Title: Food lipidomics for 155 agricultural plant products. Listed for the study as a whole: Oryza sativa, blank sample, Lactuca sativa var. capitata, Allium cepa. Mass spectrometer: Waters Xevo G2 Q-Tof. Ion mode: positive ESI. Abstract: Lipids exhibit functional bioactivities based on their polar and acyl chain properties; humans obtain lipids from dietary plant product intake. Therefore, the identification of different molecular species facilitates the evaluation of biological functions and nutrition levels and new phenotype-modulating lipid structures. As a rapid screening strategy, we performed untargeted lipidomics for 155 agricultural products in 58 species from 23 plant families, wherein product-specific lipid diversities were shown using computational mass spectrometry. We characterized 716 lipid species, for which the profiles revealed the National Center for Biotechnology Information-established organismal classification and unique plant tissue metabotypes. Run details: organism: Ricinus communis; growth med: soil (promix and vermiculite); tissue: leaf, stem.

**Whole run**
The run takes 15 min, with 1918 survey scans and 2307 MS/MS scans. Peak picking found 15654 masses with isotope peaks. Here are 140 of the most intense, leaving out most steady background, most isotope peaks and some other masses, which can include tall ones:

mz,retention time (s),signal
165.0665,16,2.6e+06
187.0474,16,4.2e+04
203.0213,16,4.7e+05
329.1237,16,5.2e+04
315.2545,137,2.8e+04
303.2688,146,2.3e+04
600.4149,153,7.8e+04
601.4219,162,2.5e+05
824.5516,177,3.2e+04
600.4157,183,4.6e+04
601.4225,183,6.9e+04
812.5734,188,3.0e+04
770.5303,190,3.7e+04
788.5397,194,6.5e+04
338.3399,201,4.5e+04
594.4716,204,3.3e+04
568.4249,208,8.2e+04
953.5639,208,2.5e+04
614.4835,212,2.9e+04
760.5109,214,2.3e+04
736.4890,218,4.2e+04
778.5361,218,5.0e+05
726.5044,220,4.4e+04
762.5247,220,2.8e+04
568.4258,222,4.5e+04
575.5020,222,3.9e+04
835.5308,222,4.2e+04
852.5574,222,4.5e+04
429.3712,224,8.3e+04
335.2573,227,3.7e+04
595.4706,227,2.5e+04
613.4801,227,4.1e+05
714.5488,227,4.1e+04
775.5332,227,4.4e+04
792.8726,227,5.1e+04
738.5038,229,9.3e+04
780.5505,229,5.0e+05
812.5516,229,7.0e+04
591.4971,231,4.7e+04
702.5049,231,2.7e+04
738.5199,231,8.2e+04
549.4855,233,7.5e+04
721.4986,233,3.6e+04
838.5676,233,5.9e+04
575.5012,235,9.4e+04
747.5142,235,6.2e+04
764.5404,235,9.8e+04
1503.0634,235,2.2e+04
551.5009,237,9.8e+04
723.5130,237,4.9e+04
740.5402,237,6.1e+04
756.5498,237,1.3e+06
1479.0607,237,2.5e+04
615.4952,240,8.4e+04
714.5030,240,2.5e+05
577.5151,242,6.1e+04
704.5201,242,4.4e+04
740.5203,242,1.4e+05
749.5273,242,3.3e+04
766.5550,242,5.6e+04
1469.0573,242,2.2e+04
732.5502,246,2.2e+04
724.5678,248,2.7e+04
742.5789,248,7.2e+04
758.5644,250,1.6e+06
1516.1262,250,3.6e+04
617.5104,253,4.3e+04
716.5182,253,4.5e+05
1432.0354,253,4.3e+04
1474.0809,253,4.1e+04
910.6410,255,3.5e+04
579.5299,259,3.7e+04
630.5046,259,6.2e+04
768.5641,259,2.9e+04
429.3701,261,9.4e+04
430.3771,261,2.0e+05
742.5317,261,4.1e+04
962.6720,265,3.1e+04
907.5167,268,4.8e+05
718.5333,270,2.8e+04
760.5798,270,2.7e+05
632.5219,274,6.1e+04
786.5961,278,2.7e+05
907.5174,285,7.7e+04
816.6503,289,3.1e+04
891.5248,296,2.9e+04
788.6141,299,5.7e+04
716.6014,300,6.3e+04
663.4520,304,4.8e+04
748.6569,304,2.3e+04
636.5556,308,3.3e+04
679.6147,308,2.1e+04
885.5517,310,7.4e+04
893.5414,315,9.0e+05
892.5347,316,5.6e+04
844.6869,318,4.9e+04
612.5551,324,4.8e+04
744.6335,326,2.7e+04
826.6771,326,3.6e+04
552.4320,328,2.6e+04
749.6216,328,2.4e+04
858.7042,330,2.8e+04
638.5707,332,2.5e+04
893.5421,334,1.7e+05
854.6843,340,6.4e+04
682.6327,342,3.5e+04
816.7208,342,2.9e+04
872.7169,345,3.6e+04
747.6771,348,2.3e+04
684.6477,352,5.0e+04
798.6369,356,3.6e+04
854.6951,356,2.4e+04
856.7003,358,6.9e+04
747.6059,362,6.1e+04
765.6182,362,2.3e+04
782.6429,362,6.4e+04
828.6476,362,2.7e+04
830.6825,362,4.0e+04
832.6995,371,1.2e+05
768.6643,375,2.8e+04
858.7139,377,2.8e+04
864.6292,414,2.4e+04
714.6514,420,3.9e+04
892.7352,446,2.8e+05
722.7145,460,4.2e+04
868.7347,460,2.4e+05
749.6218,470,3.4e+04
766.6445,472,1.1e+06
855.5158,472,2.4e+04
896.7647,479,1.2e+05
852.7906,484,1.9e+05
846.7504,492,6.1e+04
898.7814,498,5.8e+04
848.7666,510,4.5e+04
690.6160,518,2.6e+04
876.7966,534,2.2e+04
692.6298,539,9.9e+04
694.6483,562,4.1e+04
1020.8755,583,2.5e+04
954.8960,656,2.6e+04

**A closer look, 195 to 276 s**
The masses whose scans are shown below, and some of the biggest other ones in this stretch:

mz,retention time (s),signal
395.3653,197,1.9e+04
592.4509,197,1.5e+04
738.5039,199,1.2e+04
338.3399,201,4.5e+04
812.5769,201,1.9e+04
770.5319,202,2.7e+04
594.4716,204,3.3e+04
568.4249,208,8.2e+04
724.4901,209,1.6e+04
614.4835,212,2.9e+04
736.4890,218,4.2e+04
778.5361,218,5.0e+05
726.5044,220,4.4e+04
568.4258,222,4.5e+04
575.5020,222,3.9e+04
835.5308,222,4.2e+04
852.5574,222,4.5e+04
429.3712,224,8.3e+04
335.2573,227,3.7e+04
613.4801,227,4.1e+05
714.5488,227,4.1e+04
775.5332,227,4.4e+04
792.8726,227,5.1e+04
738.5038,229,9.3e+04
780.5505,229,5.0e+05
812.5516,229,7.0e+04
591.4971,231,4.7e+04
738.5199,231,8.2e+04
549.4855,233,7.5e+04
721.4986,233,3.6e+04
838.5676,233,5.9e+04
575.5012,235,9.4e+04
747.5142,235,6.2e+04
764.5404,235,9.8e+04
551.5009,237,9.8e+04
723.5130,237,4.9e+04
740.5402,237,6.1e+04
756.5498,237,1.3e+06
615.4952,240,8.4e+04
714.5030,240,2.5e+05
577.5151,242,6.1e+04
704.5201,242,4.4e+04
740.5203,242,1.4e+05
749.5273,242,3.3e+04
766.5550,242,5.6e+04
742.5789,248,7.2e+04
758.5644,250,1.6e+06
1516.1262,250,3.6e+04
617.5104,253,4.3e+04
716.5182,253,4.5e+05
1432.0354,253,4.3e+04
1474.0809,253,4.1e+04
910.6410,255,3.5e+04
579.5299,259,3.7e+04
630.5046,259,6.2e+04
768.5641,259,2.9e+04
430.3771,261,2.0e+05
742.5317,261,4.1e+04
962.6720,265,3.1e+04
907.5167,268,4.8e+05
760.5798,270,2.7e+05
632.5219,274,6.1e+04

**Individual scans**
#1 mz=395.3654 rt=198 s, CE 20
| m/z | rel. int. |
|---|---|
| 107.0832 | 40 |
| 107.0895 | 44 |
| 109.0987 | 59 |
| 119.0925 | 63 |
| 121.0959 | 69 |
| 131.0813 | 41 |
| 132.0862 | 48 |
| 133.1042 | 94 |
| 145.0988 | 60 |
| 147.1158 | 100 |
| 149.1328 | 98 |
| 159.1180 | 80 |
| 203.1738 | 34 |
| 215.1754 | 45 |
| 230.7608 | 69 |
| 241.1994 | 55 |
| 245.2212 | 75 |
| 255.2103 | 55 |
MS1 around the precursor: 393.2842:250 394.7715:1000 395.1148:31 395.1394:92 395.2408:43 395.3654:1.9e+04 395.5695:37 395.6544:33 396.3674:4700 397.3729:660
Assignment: Ion formula probably C29H47+. Much of the strong signal is not assigned to this ion.

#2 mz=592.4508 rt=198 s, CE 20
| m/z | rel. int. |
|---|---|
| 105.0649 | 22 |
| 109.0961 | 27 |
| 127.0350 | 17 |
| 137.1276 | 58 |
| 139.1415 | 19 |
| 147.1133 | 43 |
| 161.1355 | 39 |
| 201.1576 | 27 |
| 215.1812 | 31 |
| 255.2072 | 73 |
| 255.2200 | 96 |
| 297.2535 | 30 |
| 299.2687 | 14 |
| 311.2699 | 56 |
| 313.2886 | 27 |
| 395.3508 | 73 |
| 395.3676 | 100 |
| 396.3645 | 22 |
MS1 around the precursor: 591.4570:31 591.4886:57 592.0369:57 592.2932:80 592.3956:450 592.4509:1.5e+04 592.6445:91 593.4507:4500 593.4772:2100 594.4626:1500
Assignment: Ion formula probably C35H62NO6+. This scan alone may not settle the call. Much of the strong signal is not assigned to this ion.

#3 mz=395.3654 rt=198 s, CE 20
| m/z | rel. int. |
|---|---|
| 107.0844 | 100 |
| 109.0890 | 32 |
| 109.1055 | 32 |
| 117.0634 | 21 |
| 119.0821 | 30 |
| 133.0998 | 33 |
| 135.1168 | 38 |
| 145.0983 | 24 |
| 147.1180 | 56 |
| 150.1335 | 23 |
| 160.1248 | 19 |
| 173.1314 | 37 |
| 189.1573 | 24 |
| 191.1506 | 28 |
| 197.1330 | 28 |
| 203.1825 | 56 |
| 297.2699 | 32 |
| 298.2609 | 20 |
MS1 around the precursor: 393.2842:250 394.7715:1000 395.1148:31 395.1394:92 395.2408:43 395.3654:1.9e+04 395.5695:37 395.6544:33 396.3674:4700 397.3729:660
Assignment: Appears at about the same time as scan 2, whose fragments include this mass, so it may be a piece formed before the scan. From this scan alone: Ion formula probably C29H47+. This scan alone may not settle the call. Much of the strong signal is not assigned to this ion.

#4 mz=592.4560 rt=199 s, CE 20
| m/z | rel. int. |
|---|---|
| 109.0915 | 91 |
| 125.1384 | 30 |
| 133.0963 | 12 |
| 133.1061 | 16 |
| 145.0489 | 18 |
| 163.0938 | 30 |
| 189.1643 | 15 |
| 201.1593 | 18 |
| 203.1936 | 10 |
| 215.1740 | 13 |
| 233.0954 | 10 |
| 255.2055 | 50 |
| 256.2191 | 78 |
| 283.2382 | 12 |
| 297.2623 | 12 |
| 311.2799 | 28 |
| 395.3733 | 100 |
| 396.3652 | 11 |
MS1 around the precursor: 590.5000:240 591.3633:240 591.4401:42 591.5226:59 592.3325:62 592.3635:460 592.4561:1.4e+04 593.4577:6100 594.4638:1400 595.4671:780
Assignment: Ion formula probably C35H62NO6+. Much of the strong signal is not assigned to this ion.

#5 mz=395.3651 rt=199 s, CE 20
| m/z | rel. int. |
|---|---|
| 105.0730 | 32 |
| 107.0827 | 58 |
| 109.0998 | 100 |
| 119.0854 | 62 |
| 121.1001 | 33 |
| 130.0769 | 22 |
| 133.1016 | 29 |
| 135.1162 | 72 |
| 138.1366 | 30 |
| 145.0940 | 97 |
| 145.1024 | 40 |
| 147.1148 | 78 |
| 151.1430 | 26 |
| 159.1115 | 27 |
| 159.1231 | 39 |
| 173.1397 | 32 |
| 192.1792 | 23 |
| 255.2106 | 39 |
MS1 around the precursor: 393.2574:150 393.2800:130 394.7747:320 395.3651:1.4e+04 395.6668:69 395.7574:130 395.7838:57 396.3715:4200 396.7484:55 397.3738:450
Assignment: Comes out with scan 2, which has this ion among its fragments, so it may be a piece broken off in the ion source. Going by this scan only: Ion formula probably C29H47+. Much of the strong signal is not assigned to this ion.

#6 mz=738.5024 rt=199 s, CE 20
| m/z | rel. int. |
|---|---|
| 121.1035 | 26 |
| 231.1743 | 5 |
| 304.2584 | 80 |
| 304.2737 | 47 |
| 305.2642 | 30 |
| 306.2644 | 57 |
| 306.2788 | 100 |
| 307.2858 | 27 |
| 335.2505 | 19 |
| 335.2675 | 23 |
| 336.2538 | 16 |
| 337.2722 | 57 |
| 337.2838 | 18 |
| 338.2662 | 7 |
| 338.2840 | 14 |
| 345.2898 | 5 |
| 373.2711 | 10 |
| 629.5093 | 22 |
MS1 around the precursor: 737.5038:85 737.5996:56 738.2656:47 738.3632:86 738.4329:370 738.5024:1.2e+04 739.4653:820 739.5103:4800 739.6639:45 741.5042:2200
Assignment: C41H73NO8P+; most likely C41H72NO8P as [M+H]+. No structure assigned. (p = 0.90).
Peaks: 629.5093 = C40H70O3P+; 337.2722 = C21H37O3+; 336.2538 = C20H34NO3+; 306.2788 = C20H36NO+; 306.2644 = C16H36NO4+; 231.1743 = C16H23O+

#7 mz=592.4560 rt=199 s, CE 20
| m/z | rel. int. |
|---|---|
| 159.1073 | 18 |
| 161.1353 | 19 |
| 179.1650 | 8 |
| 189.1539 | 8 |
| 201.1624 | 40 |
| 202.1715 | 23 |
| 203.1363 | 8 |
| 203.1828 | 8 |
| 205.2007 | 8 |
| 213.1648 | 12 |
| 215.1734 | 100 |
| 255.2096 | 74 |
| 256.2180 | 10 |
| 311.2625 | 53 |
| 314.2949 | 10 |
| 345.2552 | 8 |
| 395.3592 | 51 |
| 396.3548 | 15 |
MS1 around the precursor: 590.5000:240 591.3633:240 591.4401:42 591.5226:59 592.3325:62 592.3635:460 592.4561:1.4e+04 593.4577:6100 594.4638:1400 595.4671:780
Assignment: Ion formula probably C35H62NO6+. This scan alone may not settle the call.

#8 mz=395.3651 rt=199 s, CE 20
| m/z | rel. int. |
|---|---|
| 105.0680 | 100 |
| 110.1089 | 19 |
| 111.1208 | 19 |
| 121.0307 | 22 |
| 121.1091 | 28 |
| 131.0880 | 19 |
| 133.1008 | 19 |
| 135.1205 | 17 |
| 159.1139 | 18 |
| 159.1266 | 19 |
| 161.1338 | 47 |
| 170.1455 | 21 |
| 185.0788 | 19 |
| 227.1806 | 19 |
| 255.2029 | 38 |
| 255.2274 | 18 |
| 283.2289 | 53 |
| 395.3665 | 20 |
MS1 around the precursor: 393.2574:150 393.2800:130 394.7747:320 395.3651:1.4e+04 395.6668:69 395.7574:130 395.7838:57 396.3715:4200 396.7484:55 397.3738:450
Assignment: Elutes with scan 2, whose fragments include this mass, so it may be a piece broken off in the ion source. From this scan alone: Ion formula probably C29H47+. This scan alone may not settle the call. Much of the strong signal is not assigned to this ion.

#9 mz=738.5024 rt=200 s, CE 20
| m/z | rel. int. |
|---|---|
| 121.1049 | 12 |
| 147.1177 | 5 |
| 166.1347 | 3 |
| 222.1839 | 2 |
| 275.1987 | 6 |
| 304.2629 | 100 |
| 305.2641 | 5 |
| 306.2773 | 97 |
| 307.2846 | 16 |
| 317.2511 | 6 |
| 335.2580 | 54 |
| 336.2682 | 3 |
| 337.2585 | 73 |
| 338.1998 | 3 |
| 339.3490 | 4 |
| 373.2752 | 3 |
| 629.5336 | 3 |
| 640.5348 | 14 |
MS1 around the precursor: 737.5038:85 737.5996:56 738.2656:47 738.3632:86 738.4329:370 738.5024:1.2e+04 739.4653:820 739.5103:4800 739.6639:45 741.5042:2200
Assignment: Ion formula probably C41H73NO8P+. (p = 0.75).
Peaks: 335.2580 = C21H35O3+; 306.2773 = C20H36NO+; 304.2629 = C20H34NO+; 275.1987 = C18H27O2+; 147.1177 = C11H15+

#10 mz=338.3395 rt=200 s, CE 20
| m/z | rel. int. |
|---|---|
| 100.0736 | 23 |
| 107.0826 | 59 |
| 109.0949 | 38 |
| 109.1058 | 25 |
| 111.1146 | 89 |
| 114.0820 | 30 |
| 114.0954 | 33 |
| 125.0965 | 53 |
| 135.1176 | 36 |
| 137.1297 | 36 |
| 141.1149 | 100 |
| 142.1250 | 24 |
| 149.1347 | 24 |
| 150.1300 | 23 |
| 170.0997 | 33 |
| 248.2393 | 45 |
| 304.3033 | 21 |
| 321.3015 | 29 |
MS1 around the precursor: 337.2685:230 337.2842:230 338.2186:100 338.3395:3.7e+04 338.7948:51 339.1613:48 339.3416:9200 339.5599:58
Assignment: Ion formula probably C22H44NO+. Much of the strong signal is not assigned to this ion.

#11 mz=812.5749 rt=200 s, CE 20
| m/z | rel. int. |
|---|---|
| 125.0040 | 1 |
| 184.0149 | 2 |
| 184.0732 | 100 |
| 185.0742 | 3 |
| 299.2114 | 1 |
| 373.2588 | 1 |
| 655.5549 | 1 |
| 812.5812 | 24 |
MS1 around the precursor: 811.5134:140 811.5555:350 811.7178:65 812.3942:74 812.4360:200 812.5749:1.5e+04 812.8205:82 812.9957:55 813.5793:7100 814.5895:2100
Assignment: Ion formula probably C45H83NO9P+.
Peaks: 812.5812 = precursor; 184.0732 = C5H15NO4P+

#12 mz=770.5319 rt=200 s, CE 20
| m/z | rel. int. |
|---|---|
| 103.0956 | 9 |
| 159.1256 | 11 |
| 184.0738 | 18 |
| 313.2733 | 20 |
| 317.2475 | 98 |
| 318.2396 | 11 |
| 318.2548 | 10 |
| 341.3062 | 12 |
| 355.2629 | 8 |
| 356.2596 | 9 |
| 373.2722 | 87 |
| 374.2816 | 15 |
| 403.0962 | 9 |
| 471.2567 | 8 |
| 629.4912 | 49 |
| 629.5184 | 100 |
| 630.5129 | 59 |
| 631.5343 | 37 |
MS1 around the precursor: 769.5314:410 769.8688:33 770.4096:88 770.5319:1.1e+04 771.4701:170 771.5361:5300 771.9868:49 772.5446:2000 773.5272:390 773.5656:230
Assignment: Ion formula probably C42H77NO9P+. (p = 0.56).
Peaks: 629.5184 = C40H69O5+; 629.4912 = C36H70O6P+; 374.2816 = C20H41NO3P+; 373.2722 = C24H37O3+; 356.2596 = C23H34NO2+; 341.3062 = C21H41O3+; 317.2475 = C21H33O2+; 313.2733 = C19H37O3+; 184.0738 = C5H15NO4P+

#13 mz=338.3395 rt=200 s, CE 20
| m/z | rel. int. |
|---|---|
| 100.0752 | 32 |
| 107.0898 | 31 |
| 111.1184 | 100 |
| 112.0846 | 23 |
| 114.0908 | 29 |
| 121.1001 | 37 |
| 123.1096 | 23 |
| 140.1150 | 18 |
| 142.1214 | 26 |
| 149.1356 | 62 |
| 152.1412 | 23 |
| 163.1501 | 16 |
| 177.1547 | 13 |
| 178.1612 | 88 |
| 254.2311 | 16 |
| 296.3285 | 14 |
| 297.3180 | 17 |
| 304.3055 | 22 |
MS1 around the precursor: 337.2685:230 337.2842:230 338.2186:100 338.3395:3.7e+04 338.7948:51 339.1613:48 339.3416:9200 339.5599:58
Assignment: Ion formula probably C22H44NO+. This scan alone may not settle the call. Much of the strong signal is not assigned to this ion.

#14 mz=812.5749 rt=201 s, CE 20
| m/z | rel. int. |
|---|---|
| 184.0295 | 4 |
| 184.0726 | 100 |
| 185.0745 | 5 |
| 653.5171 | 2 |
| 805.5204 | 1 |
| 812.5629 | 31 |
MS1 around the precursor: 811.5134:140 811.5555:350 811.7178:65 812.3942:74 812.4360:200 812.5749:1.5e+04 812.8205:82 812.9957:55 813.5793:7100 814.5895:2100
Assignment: Ion formula probably C45H83NO9P+.
Peaks: 184.0726 = C5H15NO4P+

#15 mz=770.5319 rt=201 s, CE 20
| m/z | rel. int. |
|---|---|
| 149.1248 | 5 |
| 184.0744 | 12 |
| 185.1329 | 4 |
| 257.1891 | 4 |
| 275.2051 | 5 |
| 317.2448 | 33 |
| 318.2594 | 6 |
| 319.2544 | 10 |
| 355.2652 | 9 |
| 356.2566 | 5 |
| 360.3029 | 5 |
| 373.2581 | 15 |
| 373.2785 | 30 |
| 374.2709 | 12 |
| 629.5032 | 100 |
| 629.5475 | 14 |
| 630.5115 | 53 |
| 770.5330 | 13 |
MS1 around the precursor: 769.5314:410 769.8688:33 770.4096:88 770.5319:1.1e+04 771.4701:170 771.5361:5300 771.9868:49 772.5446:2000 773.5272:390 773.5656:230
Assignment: Ion formula probably C42H77NO9P+. This scan alone may not settle the call. (p = 0.73).
Peaks: 770.5330 = precursor; 630.5115 = C39H68NO5+; 629.5475 = C41H73O4+; 629.5032 = C40H70O3P+; 374.2709 = C23H36NO3+; 373.2785 = C27H35N+•; 373.2581 = C20H37O6+; 355.2652 = C24H35O2+; 257.1891 = C18H25O+; 185.1329 = C14H17+

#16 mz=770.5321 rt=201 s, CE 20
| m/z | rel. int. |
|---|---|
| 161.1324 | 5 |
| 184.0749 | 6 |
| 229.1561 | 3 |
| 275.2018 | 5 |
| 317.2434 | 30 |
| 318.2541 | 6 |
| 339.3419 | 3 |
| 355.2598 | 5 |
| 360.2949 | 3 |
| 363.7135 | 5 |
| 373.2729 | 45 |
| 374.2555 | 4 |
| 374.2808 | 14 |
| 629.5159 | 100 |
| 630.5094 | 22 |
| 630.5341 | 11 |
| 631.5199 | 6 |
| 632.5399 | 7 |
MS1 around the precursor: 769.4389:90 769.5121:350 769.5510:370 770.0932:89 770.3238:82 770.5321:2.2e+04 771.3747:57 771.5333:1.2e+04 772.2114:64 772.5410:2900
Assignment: Ion formula probably C42H77NO9P+. This scan alone may not settle the call. (p = 0.73).
Peaks: 631.5199 = C40H72O3P+; 630.5094 = C39H68NO5+; 629.5159 = C40H69O5+; 374.2808 = C20H41NO3P+; 373.2729 = C24H37O3+; 355.2598 = C17H40O5P+; 275.2018 = C18H27O2+; 184.0749 = C12H10NO+; 161.1324 = C12H17+

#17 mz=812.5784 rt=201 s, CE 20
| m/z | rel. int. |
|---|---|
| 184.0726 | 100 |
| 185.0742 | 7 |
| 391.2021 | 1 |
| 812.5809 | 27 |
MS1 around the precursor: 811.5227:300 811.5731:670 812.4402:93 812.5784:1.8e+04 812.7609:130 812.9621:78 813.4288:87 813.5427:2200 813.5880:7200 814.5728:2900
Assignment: C45H83NO9P+; most likely C45H82NO9P as [M+H]+. No structure assigned. (p = 0.81).
Peaks: 812.5809 = precursor; 184.0726 = C5H15NO4P+

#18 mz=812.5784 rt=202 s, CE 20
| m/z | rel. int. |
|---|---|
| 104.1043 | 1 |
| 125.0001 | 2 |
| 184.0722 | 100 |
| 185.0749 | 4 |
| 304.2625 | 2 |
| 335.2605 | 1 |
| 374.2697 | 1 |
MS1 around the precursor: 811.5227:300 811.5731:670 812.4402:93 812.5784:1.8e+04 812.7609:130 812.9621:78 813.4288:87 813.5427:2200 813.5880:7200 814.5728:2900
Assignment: Ion formula probably C45H83NO9P+.
Peaks: 184.0722 = C5H15NO4P+

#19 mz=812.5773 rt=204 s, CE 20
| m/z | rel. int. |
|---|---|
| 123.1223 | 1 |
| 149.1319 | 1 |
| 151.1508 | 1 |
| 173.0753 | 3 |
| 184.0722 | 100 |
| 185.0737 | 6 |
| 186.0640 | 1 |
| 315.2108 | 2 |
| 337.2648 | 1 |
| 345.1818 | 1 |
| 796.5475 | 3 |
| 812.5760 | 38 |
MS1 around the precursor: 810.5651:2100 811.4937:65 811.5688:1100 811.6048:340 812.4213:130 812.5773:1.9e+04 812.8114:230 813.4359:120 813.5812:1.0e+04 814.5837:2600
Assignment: Ion formula probably C45H83NO9P+.
Peaks: 812.5760 = precursor; 184.0722 = C5H15NO4P+

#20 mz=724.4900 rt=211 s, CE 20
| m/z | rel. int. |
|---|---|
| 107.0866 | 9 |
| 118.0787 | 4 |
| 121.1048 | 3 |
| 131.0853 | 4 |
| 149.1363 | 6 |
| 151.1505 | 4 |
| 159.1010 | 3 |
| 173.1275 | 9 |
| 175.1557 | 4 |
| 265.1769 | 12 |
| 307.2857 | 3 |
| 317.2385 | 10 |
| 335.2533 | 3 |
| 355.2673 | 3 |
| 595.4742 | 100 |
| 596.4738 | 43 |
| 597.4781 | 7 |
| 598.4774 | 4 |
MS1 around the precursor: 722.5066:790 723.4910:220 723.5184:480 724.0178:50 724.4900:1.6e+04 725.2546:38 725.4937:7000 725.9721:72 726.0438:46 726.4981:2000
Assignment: The ion is C40H71NO8P+. (p = 0.98).
Peaks: 595.4742 = C39H63O4+; 107.0866 = C8H11+

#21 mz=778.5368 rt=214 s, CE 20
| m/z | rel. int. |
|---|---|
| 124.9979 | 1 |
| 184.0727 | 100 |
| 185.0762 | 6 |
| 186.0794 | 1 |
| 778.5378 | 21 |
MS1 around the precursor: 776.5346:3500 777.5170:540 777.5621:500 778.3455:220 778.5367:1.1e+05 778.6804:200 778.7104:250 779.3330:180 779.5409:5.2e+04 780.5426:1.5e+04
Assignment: C44H77NO8P+; most likely C44H76NO8P as [M+H]+. No structure assigned. (p = 0.96). Class: Glycerophospholipids.
Peaks: 778.5378 = precursor; 184.0727 = C5H15NO4P+

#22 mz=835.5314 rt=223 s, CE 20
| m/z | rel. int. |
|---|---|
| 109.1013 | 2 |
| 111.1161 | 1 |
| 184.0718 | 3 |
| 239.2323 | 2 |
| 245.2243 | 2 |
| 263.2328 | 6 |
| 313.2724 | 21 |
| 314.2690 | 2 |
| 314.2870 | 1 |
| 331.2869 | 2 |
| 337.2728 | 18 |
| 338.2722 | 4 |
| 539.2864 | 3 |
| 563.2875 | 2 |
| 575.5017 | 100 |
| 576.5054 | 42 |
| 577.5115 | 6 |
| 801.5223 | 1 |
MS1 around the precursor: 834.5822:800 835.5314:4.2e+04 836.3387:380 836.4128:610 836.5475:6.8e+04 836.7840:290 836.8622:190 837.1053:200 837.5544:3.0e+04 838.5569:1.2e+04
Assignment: Tentatively the lipid PI 34:2 (C43H79O13P, [M+H]+). (p = 0.63).
Peaks: 575.5017 = C37H67O4+; 337.2728 = C21H37O3+; 313.2724 = C19H37O3+

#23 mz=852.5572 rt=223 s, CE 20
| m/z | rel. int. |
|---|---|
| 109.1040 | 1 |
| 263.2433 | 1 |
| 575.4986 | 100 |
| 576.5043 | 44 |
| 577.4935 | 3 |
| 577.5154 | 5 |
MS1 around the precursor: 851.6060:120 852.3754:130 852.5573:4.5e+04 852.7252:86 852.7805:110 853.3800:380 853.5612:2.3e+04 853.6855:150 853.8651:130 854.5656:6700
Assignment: Appears at about the same time as scan 22, and the two masses fit one molecule, C43H79O13P, as [M+H]+ there and [M+NH4]+ here. [M+NH4]+ of PI 34:2, C43H79O13P (rule-based lipid annotation).
Peaks: 577.5154 = C37H69O4+

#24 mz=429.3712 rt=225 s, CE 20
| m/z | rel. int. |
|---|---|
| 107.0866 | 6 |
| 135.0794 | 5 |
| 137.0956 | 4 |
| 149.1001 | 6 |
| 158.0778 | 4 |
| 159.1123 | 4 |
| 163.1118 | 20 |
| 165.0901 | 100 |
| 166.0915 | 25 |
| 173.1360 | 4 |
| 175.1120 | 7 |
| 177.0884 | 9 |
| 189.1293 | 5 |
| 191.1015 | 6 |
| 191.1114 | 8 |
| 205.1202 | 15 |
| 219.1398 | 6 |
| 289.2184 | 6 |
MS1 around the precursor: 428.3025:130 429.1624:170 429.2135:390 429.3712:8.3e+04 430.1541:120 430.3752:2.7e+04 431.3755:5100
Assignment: The ion is C29H49O2+. This scan alone may not settle the call. (p = 0.95).
Peaks: 175.1120 = C12H15O+; 165.0901 = C10H13O2+; 163.1118 = C11H15O+; 137.0956 = C9H13O+; 135.0794 = C9H11O+; 107.0866 = C8H11+

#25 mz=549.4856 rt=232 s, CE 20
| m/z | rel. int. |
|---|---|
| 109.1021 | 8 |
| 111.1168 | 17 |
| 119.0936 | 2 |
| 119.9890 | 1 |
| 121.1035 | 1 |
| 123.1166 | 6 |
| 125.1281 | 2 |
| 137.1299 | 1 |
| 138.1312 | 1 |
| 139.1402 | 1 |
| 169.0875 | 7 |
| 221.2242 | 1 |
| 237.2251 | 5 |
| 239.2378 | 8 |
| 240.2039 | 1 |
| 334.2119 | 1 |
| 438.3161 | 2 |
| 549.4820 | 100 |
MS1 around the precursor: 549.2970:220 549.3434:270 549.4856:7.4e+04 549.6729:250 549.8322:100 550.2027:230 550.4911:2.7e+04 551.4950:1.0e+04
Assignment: Small ions: 123.1166 C9H15+, 111.1168 C8H15+, 109.1021 C8H13+.

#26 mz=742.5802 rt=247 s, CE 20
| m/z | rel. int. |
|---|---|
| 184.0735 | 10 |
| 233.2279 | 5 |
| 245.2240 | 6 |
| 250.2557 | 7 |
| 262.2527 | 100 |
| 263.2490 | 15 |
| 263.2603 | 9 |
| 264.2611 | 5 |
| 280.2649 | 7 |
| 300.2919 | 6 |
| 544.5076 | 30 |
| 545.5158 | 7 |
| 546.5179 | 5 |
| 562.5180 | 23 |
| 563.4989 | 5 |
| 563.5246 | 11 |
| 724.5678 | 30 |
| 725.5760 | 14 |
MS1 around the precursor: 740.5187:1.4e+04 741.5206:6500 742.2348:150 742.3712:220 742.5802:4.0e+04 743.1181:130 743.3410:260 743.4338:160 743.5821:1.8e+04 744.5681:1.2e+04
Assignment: C42H80NO9+; most likely C42H79NO9 as [M+H]+. No structure assigned. (p = 0.97).
Peaks: 725.5760 = C42H79NO8+•; 724.5678 = C42H78NO8+ (H2O lost); 562.5180 = C36H68NO3+; 545.5158 = C33H69O5+; 544.5076 = C36H66NO2+; 280.2649 = C18H34NO+; 262.2527 = C18H32N+; 233.2279 = C17H29+

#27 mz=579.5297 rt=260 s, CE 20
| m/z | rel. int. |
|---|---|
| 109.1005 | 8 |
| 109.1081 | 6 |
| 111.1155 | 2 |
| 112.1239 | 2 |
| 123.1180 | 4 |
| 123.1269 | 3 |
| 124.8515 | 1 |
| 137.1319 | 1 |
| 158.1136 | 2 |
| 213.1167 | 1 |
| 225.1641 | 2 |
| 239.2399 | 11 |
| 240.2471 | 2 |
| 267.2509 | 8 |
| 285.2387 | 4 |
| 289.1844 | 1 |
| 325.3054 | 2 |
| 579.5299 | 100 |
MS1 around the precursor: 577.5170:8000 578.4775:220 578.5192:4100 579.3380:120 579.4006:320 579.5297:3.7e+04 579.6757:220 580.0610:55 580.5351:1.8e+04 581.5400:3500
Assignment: Small ions: 137.1319 C10H17+, 109.1005 C8H13+.

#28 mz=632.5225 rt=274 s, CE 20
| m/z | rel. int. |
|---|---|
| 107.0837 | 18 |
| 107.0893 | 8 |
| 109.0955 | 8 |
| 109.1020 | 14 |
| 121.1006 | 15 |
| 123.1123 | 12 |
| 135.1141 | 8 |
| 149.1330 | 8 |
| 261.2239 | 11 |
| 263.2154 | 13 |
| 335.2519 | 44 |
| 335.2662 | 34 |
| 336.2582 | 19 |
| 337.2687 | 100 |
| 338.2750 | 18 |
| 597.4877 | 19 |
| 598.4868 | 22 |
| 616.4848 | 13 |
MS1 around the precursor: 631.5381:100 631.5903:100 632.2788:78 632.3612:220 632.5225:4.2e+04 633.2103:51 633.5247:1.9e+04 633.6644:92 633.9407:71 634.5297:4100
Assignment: The ion is C39H70NO5+. This scan alone may not settle the call. Much of the strong signal is not assigned to this ion.

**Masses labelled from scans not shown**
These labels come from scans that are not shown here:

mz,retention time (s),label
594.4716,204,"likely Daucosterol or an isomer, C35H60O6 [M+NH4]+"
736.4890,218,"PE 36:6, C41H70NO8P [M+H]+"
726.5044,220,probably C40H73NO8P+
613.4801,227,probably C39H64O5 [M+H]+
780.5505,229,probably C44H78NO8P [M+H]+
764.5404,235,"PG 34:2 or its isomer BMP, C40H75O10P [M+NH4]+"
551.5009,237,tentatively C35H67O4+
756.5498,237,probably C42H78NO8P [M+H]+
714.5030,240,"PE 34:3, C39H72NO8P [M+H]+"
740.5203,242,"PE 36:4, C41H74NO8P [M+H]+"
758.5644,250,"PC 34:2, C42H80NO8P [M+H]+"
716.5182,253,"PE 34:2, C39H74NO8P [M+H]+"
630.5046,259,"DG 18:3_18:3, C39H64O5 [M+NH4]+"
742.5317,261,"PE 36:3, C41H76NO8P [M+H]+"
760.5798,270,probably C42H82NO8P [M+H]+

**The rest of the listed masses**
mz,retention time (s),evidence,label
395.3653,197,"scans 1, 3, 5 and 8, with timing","C29H47+, probably an in-source fragment of the molecule that gives 592.4509 (tentatively C35H62NO6+)"
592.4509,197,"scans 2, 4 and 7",tentatively C35H62NO6+ (the spectrum may be mixed)
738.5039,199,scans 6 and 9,probably C41H72NO8P [M+H]+
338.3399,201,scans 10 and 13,tentatively C22H44NO+ (the spectrum may be mixed)
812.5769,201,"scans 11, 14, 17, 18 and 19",probably C45H82NO9P [M+H]+
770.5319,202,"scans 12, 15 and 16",tentatively C42H77NO9P+
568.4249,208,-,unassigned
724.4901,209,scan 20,C40H71NO8P+
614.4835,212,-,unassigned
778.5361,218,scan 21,probably C44H76NO8P [M+H]+
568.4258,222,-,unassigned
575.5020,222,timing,probably an in-source fragment of the molecule that gives 852.5574 (PI 34:2)
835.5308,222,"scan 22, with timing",probably [M+H]+ of the molecule that gives 852.5574 (PI 34:2)
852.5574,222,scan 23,"PI 34:2, C43H79O13P [M+NH4]+"
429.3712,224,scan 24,probably C29H49O2+
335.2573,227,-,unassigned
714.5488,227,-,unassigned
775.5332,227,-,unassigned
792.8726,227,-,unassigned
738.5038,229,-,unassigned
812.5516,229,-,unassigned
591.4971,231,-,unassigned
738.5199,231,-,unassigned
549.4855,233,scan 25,unassigned
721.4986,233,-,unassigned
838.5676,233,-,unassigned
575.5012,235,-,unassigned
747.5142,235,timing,probably [M+H]+ of the molecule that gives 764.5404 (PG 34:2 or its isomer BMP)
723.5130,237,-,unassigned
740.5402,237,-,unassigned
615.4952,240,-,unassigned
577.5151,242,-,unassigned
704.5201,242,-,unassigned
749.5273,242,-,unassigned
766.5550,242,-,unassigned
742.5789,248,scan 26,probably C42H79NO9 [M+H]+
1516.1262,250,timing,probably [2M+H]+ of the molecule that gives 758.5644 (PC 34:2)
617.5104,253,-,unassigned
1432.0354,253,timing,probably [2M+H]+ of the molecule that gives 716.5182 (PE 34:2)
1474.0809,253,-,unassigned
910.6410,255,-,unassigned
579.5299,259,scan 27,unassigned
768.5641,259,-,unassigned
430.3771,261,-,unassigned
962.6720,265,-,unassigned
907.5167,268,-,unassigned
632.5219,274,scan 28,probably C39H70NO5+ (the spectrum may be mixed)

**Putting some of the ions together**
- At 222 s, 3 masses probably come from one molecule, PI 34:2 (C43H79O13P): 852.5574 [M+NH4]+, 835.5308 [M+H]+ and 575.5020 fragment.
- At 235 s, 2 masses probably come from one molecule, PG 34:2 or its isomer BMP (C40H75O10P): 764.5404 [M+NH4]+ and 747.5142 [M+H]+.
- At 250 s, 2 masses probably come from one molecule, PC 34:2 (C42H80NO8P): 758.5644 [M+H]+ and 1516.1262 [2M+H]+.
- At 253 s, 2 masses probably come from one molecule, PE 34:2 (C39H74NO8P): 716.5182 [M+H]+ and 1432.0354 [2M+H]+.